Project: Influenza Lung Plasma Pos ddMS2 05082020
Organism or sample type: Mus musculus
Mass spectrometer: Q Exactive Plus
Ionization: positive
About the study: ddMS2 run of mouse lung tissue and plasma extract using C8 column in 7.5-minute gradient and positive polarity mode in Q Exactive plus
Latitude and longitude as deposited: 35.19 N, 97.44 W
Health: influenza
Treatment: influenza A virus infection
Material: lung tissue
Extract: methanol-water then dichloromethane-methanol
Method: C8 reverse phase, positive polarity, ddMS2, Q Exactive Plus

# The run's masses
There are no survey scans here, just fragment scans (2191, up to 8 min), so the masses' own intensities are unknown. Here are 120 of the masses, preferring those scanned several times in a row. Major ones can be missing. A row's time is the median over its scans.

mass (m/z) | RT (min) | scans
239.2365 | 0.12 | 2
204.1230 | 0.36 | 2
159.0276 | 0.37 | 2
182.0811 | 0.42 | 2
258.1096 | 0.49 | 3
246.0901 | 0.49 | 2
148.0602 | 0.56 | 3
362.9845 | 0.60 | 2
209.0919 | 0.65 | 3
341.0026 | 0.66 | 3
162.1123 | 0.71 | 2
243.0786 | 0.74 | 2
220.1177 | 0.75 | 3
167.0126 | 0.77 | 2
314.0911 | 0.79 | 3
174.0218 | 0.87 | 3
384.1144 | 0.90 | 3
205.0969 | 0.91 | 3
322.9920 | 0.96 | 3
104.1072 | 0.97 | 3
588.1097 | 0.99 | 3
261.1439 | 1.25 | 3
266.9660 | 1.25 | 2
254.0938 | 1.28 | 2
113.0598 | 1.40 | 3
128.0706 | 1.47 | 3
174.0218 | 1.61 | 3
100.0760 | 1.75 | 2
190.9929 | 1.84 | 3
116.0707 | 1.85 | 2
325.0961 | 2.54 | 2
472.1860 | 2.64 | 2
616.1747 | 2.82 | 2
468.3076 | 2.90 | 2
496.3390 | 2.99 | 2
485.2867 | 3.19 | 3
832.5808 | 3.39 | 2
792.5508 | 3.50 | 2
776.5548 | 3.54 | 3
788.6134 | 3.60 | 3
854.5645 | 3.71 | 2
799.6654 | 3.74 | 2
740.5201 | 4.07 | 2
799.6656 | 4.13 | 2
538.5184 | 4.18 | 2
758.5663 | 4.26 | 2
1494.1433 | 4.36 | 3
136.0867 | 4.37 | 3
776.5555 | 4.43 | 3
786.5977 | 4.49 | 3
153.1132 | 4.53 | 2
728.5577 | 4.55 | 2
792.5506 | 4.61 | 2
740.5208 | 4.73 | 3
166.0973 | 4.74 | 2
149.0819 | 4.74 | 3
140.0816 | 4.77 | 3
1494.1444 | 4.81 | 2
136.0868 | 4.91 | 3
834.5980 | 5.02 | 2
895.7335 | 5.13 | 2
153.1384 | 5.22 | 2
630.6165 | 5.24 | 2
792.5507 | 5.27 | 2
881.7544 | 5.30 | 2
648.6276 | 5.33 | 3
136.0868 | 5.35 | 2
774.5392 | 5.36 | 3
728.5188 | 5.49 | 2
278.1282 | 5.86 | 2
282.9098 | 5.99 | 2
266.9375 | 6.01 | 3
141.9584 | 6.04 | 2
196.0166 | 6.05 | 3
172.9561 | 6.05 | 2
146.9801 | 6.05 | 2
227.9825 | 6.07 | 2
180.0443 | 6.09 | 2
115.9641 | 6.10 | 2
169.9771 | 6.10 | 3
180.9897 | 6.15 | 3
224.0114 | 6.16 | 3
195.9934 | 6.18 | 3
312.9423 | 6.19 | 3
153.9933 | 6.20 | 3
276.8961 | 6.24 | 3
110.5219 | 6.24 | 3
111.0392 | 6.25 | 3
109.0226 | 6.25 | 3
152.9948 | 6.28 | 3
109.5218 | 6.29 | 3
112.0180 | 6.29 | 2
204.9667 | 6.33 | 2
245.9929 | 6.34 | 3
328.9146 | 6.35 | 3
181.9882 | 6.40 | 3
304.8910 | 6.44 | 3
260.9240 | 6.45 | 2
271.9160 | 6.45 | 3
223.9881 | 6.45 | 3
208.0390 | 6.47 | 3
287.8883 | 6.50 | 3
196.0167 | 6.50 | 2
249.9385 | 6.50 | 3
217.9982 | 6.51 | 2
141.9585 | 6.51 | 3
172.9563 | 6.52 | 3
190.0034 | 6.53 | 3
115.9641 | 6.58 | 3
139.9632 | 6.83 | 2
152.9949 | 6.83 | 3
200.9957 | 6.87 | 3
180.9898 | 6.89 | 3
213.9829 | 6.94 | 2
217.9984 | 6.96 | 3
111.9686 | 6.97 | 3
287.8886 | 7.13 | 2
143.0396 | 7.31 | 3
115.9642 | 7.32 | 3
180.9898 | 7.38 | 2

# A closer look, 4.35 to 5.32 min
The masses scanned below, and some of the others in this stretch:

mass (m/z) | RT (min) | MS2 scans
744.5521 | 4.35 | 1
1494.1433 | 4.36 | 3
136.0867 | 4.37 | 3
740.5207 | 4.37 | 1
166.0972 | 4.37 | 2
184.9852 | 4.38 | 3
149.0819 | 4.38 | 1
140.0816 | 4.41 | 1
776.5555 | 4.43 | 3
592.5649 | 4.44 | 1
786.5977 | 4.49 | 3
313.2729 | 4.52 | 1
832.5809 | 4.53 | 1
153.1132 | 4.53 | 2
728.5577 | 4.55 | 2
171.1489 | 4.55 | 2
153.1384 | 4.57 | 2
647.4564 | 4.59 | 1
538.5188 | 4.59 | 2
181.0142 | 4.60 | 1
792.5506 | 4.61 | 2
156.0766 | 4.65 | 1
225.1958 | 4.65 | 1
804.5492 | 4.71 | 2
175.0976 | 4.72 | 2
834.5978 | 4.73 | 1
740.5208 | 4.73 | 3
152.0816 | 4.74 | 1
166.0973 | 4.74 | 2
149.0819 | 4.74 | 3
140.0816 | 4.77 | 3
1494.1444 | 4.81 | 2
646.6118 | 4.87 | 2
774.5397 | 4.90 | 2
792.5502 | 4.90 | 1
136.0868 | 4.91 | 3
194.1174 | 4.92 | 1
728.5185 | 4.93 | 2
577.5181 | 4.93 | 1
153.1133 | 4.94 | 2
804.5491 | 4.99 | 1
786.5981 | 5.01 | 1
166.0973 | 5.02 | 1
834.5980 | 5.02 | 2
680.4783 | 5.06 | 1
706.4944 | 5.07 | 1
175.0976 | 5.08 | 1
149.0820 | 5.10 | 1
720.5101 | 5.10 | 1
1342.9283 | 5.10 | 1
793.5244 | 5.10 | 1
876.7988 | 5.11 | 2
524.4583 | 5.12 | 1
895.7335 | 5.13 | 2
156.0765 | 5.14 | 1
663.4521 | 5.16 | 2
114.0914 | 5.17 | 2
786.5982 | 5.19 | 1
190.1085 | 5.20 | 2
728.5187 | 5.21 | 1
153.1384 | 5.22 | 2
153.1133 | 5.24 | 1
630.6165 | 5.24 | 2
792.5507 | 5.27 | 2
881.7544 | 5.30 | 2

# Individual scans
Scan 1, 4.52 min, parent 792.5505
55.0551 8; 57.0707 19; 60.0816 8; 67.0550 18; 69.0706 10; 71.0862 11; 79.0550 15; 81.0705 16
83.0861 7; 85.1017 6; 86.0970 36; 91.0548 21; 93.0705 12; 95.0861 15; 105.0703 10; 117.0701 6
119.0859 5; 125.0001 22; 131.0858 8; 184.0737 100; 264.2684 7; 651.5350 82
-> Best ion formula, uncertain: C45H79NO8P+. Estimated probability 0.85. Class: Glycerophospholipids.
Peaks: 55.0551 = C4H7+ | 57.0707 = C4H9+ | 60.0816 = C3H10N+ | 67.0550 = C5H7+ | 69.0706 = C5H9+ | 71.0862 = C5H11+ | 79.0550 = C6H7+ | 81.0705 = C6H9+ | 83.0861 = C6H11+ | 85.1017 = C6H13+ | 86.0970 = C5H12N+ | 91.0548 = C7H7+ | 93.0705 = C7H9+ | 95.0861 = C7H11+ | 105.0703 = C8H9+ | 117.0701 = C9H9+ | 119.0859 = C9H11+ | 125.0001 = C2H6O4P+ | 131.0858 = C10H11+ | 184.0737 = C5H15NO4P+

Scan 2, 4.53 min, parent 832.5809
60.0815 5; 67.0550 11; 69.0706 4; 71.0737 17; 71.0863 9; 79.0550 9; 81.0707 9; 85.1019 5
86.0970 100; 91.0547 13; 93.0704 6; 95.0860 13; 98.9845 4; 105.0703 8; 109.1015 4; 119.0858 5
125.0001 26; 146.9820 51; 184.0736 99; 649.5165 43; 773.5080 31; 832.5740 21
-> Best ion formula, uncertain: C46H84NNaO8P+. Estimated probability 0.57. Class: Glycerophospholipids.
Peaks: 60.0815 = C3H10N+ | 67.0550 = C5H7+ | 71.0863 = C5H11+ | 79.0550 = C6H7+ | 81.0707 = C6H9+ | 85.1019 = C6H13+ | 86.0970 = C5H12N+ | 91.0547 = C7H7+ | 93.0704 = C7H9+ | 95.0860 = C7H11+ | 105.0703 = C8H9+ | 119.0858 = C9H11+ | 146.9820 = C2H5NaO4P+

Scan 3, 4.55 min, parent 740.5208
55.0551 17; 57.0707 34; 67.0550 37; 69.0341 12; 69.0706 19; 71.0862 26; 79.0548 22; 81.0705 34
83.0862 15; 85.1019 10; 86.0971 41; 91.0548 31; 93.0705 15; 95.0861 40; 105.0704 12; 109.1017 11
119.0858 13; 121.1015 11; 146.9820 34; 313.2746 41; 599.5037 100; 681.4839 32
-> Likely the lipid PE 36:4 (C41H74NO8P, [M+H]+). Estimated probability 0.84.
Peaks: 55.0551 = C4H7+ | 57.0707 = C4H9+ | 67.0550 = C5H7+ | 69.0341 = C4H5O+ | 69.0706 = C5H9+ | 71.0862 = C5H11+ | 79.0548 = C6H7+ | 81.0705 = C6H9+ | 83.0862 = C6H11+ | 85.1019 = C6H13+ | 86.0971 = C5H12N+ | 91.0548 = C7H7+ | 93.0705 = C7H9+ | 95.0861 = C7H11+ | 105.0704 = C8H9+ | 109.1017 = C8H13+ | 119.0858 = C9H11+ | 121.1015 = C9H13+ | 313.2746 = C19H37O3+ | 599.5037 = C39H67O4+

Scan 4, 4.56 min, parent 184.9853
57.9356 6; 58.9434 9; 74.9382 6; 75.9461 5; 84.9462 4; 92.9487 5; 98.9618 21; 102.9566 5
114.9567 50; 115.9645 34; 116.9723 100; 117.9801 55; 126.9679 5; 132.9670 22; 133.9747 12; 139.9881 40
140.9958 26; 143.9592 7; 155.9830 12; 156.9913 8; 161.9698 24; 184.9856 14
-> Reads as inorganic or metal-containing ion. Estimated probability 0.80.

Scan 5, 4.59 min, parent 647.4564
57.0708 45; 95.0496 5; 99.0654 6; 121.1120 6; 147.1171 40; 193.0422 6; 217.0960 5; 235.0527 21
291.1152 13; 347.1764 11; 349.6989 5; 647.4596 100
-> Ion C42H64O3P+, likely [M+H]+ of C42H63O3P; structure open. Estimated probability 0.92. Class: Benzene and substituted derivatives.
Peaks: 57.0708 = C4H9+ | 147.1171 = C11H15+ | 235.0527 = C12H12O3P+ | 291.1152 = C16H20O3P+ | 647.4596 = C42H64O3P+ (precursor)

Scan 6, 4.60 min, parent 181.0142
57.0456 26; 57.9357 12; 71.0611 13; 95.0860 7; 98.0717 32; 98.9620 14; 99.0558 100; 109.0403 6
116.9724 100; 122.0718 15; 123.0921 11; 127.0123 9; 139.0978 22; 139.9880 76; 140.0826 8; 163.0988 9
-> Reads as inorganic or metal-containing ion. A better scan would help confirm this. Estimated probability 0.78.

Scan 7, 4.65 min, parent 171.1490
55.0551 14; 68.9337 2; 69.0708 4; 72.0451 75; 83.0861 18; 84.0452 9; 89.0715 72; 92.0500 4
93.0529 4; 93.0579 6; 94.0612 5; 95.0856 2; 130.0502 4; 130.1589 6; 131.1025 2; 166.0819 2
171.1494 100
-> Ion C9H19N2O+, likely [M+H]+ of C9H18N2O; structure open. Estimated probability 0.88.
Chance of each structure for C9H18N2O [M+H]+: 3-Cyclohexyl-1,1-dimethylurea, CN(C)C(=O)NC1CCCCC1 0.27 | something else 0.73
Peaks: 55.0551 = C4H7+ | 69.0708 = C5H9+ | 72.0451 = C3H6NO+ (loss of C6H13N) | 83.0861 = C6H11+ (loss of C3H8N2O) | 84.0452 = C4H6NO+ (loss of C5H13N) | 89.0715 = C3H9N2O+ (loss of C6H10) | 92.0500 = C6H6N+ | 171.1494 = C9H19N2O+ (precursor)

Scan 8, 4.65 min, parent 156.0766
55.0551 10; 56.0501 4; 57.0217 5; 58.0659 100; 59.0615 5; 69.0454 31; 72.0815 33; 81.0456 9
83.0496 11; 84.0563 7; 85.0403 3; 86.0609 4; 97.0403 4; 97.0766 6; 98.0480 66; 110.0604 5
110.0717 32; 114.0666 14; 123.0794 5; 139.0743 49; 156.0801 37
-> Ion C6H10N3O2+, likely [M+H]+ of C6H9N3O2; structure open. Estimated probability 0.74.
Chance of each structure for C6H9N3O2 [M+H]+: histidine, NC(Cc1c[nH]cn1)C(=O)O 0.36 | something else 0.64
Peaks: 55.0551 = C4H7+ | 56.0501 = C3H6N+ | 58.0659 = C3H8N+ (loss of C3H2N2O2) | 59.0615 = C2H7N2+ (loss of C4H3NO2) | 69.0454 = C3H5N2+ (loss of C3H5NO2) | 72.0815 = C4H10N+ (loss of C2N2O2) | 81.0456 = C4H5N2+ (loss of C2H5NO2) | 83.0496 = C5H7O+ (loss of CH3N3O) | 84.0563 = C3H6N3+ (loss of C3H4O2) | 97.0403 = C4H5N2O+ (loss of C2H5NO) | 97.0766 = C5H9N2+ (loss of CHNO2) | 110.0717 = C5H8N3+ (loss of CH2O2) | 114.0666 = C4H8N3O+ (loss of C2H2O) | 139.0743 = C6H9N3O+•

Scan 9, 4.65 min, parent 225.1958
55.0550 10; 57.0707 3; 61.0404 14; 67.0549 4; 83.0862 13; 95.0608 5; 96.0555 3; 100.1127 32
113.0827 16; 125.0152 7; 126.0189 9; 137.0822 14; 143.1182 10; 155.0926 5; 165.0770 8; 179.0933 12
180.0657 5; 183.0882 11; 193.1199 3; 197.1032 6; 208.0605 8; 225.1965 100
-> [M+H]+ of C13H24N2O: Dicyclohexylurea, O=C(NC1CCCCC1)NC1CCCCC1.

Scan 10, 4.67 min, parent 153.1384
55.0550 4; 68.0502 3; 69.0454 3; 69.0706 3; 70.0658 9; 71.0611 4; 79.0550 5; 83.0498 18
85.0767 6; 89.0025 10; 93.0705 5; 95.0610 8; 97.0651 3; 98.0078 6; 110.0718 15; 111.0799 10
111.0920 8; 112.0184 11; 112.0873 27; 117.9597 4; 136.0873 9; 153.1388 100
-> Best ion formula, uncertain: C9H17N2+. A better scan would help confirm this.

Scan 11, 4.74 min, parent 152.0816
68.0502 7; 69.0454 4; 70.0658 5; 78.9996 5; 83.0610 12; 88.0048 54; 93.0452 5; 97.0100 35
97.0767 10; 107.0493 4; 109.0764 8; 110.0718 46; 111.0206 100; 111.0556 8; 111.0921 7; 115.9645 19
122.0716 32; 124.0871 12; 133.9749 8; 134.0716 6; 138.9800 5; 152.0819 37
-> Composition C7H10N3O+; not identified further. A better scan would help confirm this.

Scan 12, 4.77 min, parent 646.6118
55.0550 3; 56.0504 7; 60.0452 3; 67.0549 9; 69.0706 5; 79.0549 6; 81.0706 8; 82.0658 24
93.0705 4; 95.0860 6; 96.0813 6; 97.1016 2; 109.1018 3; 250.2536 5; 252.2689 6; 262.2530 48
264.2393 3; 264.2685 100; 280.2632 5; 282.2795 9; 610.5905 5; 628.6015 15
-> ceramide; Cer 42:3;O2; C42H79NO3; [M+H]+. Only the total of carbons and double bonds is known.
Peaks: 56.0504 = C3H6N+ | 67.0549 = C5H7+ | 69.0706 = C5H9+ | 79.0549 = C6H7+ | 81.0706 = C6H9+ | 82.0658 = C5H8N+ | 95.0860 = C7H11+ | 96.0813 = C6H10N+ | 250.2536 = C17H32N+ | 252.2689 = C17H34N+ | 262.2530 = C18H32N+ | 282.2795 = C18H36NO+

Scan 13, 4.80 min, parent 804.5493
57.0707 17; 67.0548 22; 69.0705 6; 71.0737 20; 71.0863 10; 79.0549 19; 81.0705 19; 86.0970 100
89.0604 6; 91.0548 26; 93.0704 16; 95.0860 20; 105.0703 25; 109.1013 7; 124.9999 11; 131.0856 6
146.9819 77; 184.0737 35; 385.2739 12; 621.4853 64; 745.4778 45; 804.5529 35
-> Tentatively the lipid PC 36:4 (C44H80NO8P, [M+Na]+). Estimated probability 0.57.
Peaks: 57.0707 = C4H9+ | 67.0548 = C5H7+ | 69.0705 = C5H9+ | 71.0863 = C5H11+ | 79.0549 = C6H7+ | 81.0705 = C6H9+ | 86.0970 = C5H12N+ | 91.0548 = C7H7+ | 93.0704 = C7H9+ | 95.0860 = C7H11+ | 105.0703 = C8H9+ | 109.1013 = C8H13+ | 131.0856 = C10H11+ | 146.9819 = C2H5NaO4P+ | 804.5529 = C44H80NNaO8P+ (precursor)

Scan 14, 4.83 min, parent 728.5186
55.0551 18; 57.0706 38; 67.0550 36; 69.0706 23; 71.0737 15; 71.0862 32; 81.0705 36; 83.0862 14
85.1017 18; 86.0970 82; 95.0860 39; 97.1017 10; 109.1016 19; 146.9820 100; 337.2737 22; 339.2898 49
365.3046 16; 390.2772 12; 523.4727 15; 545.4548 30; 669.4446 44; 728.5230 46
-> Ion C38H76NNaO8P+, likely [M+Na]+ of C38H76NO8P; structure open. Estimated probability 0.74. Class: Glycerophospholipids.
Peaks: 55.0551 = C4H7+ | 57.0706 = C4H9+ | 67.0550 = C5H7+ | 69.0706 = C5H9+ | 71.0862 = C5H11+ | 81.0705 = C6H9+ | 83.0862 = C6H11+ | 85.1017 = C6H13+ | 86.0970 = C5H12N+ | 95.0860 = C7H11+ | 97.1017 = C7H13+ | 109.1016 = C8H13+ | 146.9820 = C2H5NaO4P+ | 337.2737 = C19H38NaO3+ | 365.3046 = C21H42NaO3+ | 545.4548 = C33H62NaO4+ | 728.5230 = C38H76NNaO8P+ (precursor)

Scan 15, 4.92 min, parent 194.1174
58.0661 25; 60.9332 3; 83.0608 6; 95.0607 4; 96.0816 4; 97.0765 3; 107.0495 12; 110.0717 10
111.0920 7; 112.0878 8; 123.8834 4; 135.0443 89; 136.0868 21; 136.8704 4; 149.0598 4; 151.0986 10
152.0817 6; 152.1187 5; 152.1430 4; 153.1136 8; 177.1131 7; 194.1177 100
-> Ion C11H16NO2+, likely [M+H]+ of C11H15NO2; structure open. Estimated probability 0.89.
Peaks: 58.0661 = C3H8N+ | 96.0816 = C6H10N+ (loss of C5H6O2) | 107.0495 = C7H7O+ (loss of C4H9NO) | 135.0443 = C8H7O2+ (loss of C3H9N) | 149.0598 = C9H9O2+ (loss of C2H7N) | 194.1177 = C11H16NO2+ (precursor)

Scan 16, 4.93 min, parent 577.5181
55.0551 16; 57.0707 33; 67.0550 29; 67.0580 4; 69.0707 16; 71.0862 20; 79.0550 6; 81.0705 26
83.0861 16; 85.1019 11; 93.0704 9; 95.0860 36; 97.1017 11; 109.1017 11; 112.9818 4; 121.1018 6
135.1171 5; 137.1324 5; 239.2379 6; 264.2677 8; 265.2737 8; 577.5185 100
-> Best ion formula, uncertain: C37H69O4+.
Peaks: 55.0551 = C4H7+ | 57.0707 = C4H9+ | 67.0550 = C5H7+ | 69.0707 = C5H9+ | 71.0862 = C5H11+ | 79.0550 = C6H7+ | 81.0705 = C6H9+ | 83.0861 = C6H11+ | 85.1019 = C6H13+ | 93.0704 = C7H9+ | 95.0860 = C7H11+ | 97.1017 = C7H13+ | 109.1017 = C8H13+ | 121.1018 = C9H13+ | 135.1171 = C10H15+ | 137.1324 = C10H17+ | 239.2379 = C16H31O+ | 577.5185 = C37H69O4+ (precursor)

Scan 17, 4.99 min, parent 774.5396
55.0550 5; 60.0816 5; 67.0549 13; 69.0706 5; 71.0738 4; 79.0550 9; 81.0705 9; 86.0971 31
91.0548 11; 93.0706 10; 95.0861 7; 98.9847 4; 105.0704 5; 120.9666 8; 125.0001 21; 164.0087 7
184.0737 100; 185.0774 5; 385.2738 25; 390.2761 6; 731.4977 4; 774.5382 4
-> Composition C45H77NO7P+; not identified further. Estimated probability 0.94. Class: Glycerophospholipids. A better scan would help confirm this.
Peaks: 55.0550 = C4H7+ | 60.0816 = C3H10N+ | 67.0549 = C5H7+ | 69.0706 = C5H9+ | 79.0550 = C6H7+ | 81.0705 = C6H9+ | 86.0971 = C5H12N+ | 91.0548 = C7H7+ | 93.0706 = C7H9+ | 95.0861 = C7H11+ | 98.9847 = H4O4P+ | 105.0704 = C8H9+ | 125.0001 = C2H6O4P+ | 184.0737 = C5H15NO4P+ | 774.5382 = C45H77NO7P+ (precursor)

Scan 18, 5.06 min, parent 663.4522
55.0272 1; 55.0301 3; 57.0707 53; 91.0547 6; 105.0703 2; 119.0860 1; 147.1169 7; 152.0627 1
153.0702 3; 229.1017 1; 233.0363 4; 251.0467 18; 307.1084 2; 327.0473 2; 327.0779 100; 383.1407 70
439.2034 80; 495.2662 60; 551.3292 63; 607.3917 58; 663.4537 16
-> Mass differences fit C4H8 to 607.3917. By mass alone: 147.1169 C11H15+, 91.0547 C7H7+, 57.0707 C4H9+.

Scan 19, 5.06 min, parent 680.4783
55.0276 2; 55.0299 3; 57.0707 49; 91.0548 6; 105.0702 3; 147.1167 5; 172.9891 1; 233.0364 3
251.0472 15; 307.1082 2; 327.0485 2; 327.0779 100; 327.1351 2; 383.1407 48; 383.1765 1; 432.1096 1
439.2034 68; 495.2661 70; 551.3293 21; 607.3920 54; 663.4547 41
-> Best ion formula, uncertain: C42H67NO4P+. Estimated probability 0.85. Class: Organic phosphoric acids and derivatives.
Peaks: 57.0707 = C4H9+ | 91.0548 = C7H7+ | 147.1167 = C11H15+ | 251.0472 = C12H12O4P+ | 439.2034 = C26H32O4P+ | 495.2661 = C30H40O4P+ | 551.3293 = C34H48O4P+ | 607.3920 = C38H56O4P+ (loss of C4H11N) | 663.4547 = C42H64O4P+ (loss of NH3)

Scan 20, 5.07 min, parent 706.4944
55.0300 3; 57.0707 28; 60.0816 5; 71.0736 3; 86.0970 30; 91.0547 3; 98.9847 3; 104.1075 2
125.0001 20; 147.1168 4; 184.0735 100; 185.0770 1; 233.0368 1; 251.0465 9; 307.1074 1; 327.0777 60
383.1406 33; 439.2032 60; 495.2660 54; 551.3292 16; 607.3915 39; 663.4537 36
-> By mass alone: 86.0970 C5H12N+, 60.0816 C3H10N+, 57.0707 C4H9+.

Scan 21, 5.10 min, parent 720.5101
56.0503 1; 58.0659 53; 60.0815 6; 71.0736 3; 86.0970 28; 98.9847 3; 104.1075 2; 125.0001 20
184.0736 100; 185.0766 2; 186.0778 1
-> By mass alone: 86.0970 C5H12N+, 60.0815 C3H10N+, 58.0659 C3H8N+.

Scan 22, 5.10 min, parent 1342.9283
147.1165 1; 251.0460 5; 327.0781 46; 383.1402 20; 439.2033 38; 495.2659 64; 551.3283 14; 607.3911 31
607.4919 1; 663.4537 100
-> Best ion formula, uncertain: C84H130NO8P2+. Estimated probability 0.81. Class: Organic phosphoric acids and derivatives. Another ion of the same compound would help confirm this.
Peaks: 251.0460 = C5H17O7P2+ | 383.1402 = C15H29O7P2+ | 495.2659 = C23H45O7P2+

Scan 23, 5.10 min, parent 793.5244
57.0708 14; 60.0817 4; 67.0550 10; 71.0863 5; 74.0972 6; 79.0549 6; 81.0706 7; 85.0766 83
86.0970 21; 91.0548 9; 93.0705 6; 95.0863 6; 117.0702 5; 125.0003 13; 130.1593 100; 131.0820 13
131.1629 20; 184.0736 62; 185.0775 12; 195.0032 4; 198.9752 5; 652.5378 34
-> By mass alone: 131.0820 C5H11N2O2+, 130.1593 C8H20N+, 95.0863 C7H11+, 93.0705 C7H9+, 91.0548 C7H7+, 86.0970 C5H12N+, 85.0766 C4H9N2+, 81.0706 C6H9+, 79.0549 C6H7+, 74.0972 C4H12N+, 71.0863 C5H11+, 67.0550 C5H7+, 57.0708 C4H9+.

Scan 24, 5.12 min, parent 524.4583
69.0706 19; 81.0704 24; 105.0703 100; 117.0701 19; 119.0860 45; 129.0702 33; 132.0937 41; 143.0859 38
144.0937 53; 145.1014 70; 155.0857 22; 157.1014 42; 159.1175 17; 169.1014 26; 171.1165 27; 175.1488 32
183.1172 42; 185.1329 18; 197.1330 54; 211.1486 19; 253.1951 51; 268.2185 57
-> By mass alone: 169.1014 C13H13+, 159.1175 C12H15+, 157.1014 C12H13+, 155.0857 C12H11+, 145.1014 C11H13+, 143.0859 C11H11+, 129.0702 C10H9+, 119.0860 C9H11+, 117.0701 C9H9+, 105.0703 C8H9+, 81.0704 C6H9+, 69.0706 C5H9+.

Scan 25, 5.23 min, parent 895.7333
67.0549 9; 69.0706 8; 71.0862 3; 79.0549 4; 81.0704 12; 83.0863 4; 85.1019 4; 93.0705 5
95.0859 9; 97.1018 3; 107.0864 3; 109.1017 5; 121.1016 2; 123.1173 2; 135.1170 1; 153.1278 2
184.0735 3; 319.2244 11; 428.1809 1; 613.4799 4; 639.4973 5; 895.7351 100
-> Best ion formula, uncertain: C55H100NaO7+.
Peaks: 67.0549 = C5H7+ | 69.0706 = C5H9+ | 71.0862 = C5H11+ | 79.0549 = C6H7+ | 81.0704 = C6H9+ | 83.0863 = C6H11+ | 85.1019 = C6H13+ | 93.0705 = C7H9+ | 95.0859 = C7H11+ | 97.1018 = C7H13+ | 107.0864 = C8H11+ | 109.1017 = C8H13+ | 121.1016 = C9H13+ | 123.1173 = C9H15+ | 135.1170 = C10H15+ | 153.1278 = C10H17O+ | 319.2244 = C18H32NaO3+ | 639.4973 = C39H68NaO5+ | 895.7351 = C55H100NaO7+ (precursor)

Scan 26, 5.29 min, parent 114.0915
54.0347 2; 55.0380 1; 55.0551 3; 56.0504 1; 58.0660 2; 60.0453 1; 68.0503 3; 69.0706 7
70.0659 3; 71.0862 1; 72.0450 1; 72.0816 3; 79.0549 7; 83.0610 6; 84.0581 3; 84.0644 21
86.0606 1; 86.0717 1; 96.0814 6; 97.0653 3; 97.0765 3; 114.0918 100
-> Composition C6H12NO+; not identified further. Estimated probability 1.00.
Peaks: 54.0347 = C3H4N+ (loss of C3H8O) | 55.0551 = C4H7+ (loss of C2H5NO) | 56.0504 = C3H6N+ (loss of C3H6O) | 58.0660 = C3H8N+ (loss of C3H4O) | 60.0453 = C2H6NO+ (loss of C4H6) | 68.0503 = C4H6N+ (loss of C2H6O) | 69.0706 = C5H9+ (loss of CH3NO) | 70.0659 = C4H8N+ (loss of C2H4O) | 71.0862 = C5H11+ (loss of HNCO) | 72.0450 = C3H6NO+ (loss of C3H6) | 72.0816 = C4H10N+ (loss of C2H2O) | 79.0549 = C6H7+ (loss of H2O + NH3) | 96.0814 = C6H10N+ (loss of H2O) | 97.0653 = C6H9O+ (loss of NH3) | 114.0918 = C6H12NO+ (precursor)

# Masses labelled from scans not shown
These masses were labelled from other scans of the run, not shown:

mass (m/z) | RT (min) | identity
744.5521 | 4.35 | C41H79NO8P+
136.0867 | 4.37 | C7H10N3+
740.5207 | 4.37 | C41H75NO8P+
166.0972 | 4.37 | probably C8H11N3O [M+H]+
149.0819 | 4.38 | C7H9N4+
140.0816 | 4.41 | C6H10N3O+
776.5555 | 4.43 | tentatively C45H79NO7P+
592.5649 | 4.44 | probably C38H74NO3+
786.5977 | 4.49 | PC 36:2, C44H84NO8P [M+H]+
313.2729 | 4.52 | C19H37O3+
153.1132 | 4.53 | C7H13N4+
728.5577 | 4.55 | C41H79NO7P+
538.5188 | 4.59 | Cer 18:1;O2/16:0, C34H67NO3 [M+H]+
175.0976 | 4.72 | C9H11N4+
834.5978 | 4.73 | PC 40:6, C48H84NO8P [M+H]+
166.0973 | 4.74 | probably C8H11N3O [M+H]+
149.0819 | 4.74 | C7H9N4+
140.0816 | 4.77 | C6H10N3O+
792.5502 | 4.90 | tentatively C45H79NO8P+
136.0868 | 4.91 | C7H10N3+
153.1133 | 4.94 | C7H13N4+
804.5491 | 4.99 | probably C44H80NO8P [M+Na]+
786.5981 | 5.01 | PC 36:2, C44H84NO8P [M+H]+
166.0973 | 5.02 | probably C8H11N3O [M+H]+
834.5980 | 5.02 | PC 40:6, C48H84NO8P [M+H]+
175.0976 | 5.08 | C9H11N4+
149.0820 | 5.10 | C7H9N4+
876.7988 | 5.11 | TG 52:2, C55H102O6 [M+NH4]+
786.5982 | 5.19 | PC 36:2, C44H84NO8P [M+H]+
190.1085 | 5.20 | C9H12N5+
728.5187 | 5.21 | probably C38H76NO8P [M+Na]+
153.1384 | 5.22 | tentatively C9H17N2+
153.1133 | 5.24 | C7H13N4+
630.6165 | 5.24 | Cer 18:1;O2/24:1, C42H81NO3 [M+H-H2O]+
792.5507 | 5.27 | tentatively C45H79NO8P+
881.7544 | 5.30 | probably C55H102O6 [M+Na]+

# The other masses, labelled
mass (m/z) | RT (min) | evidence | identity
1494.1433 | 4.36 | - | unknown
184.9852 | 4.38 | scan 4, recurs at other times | probably an inorganic or metal-containing ion (perhaps background, or a peak's tail)
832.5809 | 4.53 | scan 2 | tentatively C46H84NNaO8P+
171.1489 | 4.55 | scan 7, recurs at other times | probably C9H18N2O [M+H]+ (perhaps background, or a peak's tail)
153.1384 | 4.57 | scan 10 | tentatively C9H17N2+
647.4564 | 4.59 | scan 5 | probably C42H63O3P [M+H]+
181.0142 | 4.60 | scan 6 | probably an inorganic or metal-containing ion
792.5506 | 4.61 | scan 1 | tentatively C45H79NO8P+
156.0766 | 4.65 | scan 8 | probably C6H9N3O2 [M+H]+
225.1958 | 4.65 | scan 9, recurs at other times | likely Dicyclohexylurea, C13H24N2O [M+H]+, usually a lab contaminant (perhaps background, or a peak's tail)
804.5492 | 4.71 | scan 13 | tentatively PC 36:4, C44H80NO8P [M+Na]+
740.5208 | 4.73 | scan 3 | likely PE 36:4, C41H74NO8P [M+H]+
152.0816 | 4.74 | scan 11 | probably C7H10N3O+
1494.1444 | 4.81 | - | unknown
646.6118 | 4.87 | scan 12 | Cer 42:3;O2, C42H79NO3 [M+H]+
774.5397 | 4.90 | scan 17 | probably C45H77NO7P+
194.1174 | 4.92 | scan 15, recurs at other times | probably C11H15NO2 [M+H]+ (perhaps background, or a peak's tail)
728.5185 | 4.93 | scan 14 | probably C38H76NO8P [M+Na]+
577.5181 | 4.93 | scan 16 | tentatively C37H69O4+
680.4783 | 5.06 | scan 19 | tentatively C42H67NO4P+
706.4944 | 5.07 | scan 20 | unknown
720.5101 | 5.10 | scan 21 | unknown
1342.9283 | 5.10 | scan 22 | tentatively C84H130NO8P2+
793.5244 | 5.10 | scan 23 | unknown
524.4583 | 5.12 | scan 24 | unknown
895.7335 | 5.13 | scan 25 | tentatively C55H100NaO7+
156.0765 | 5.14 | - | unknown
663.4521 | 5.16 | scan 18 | unknown
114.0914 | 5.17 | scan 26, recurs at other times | C6H12NO+ (perhaps background, or a peak's tail)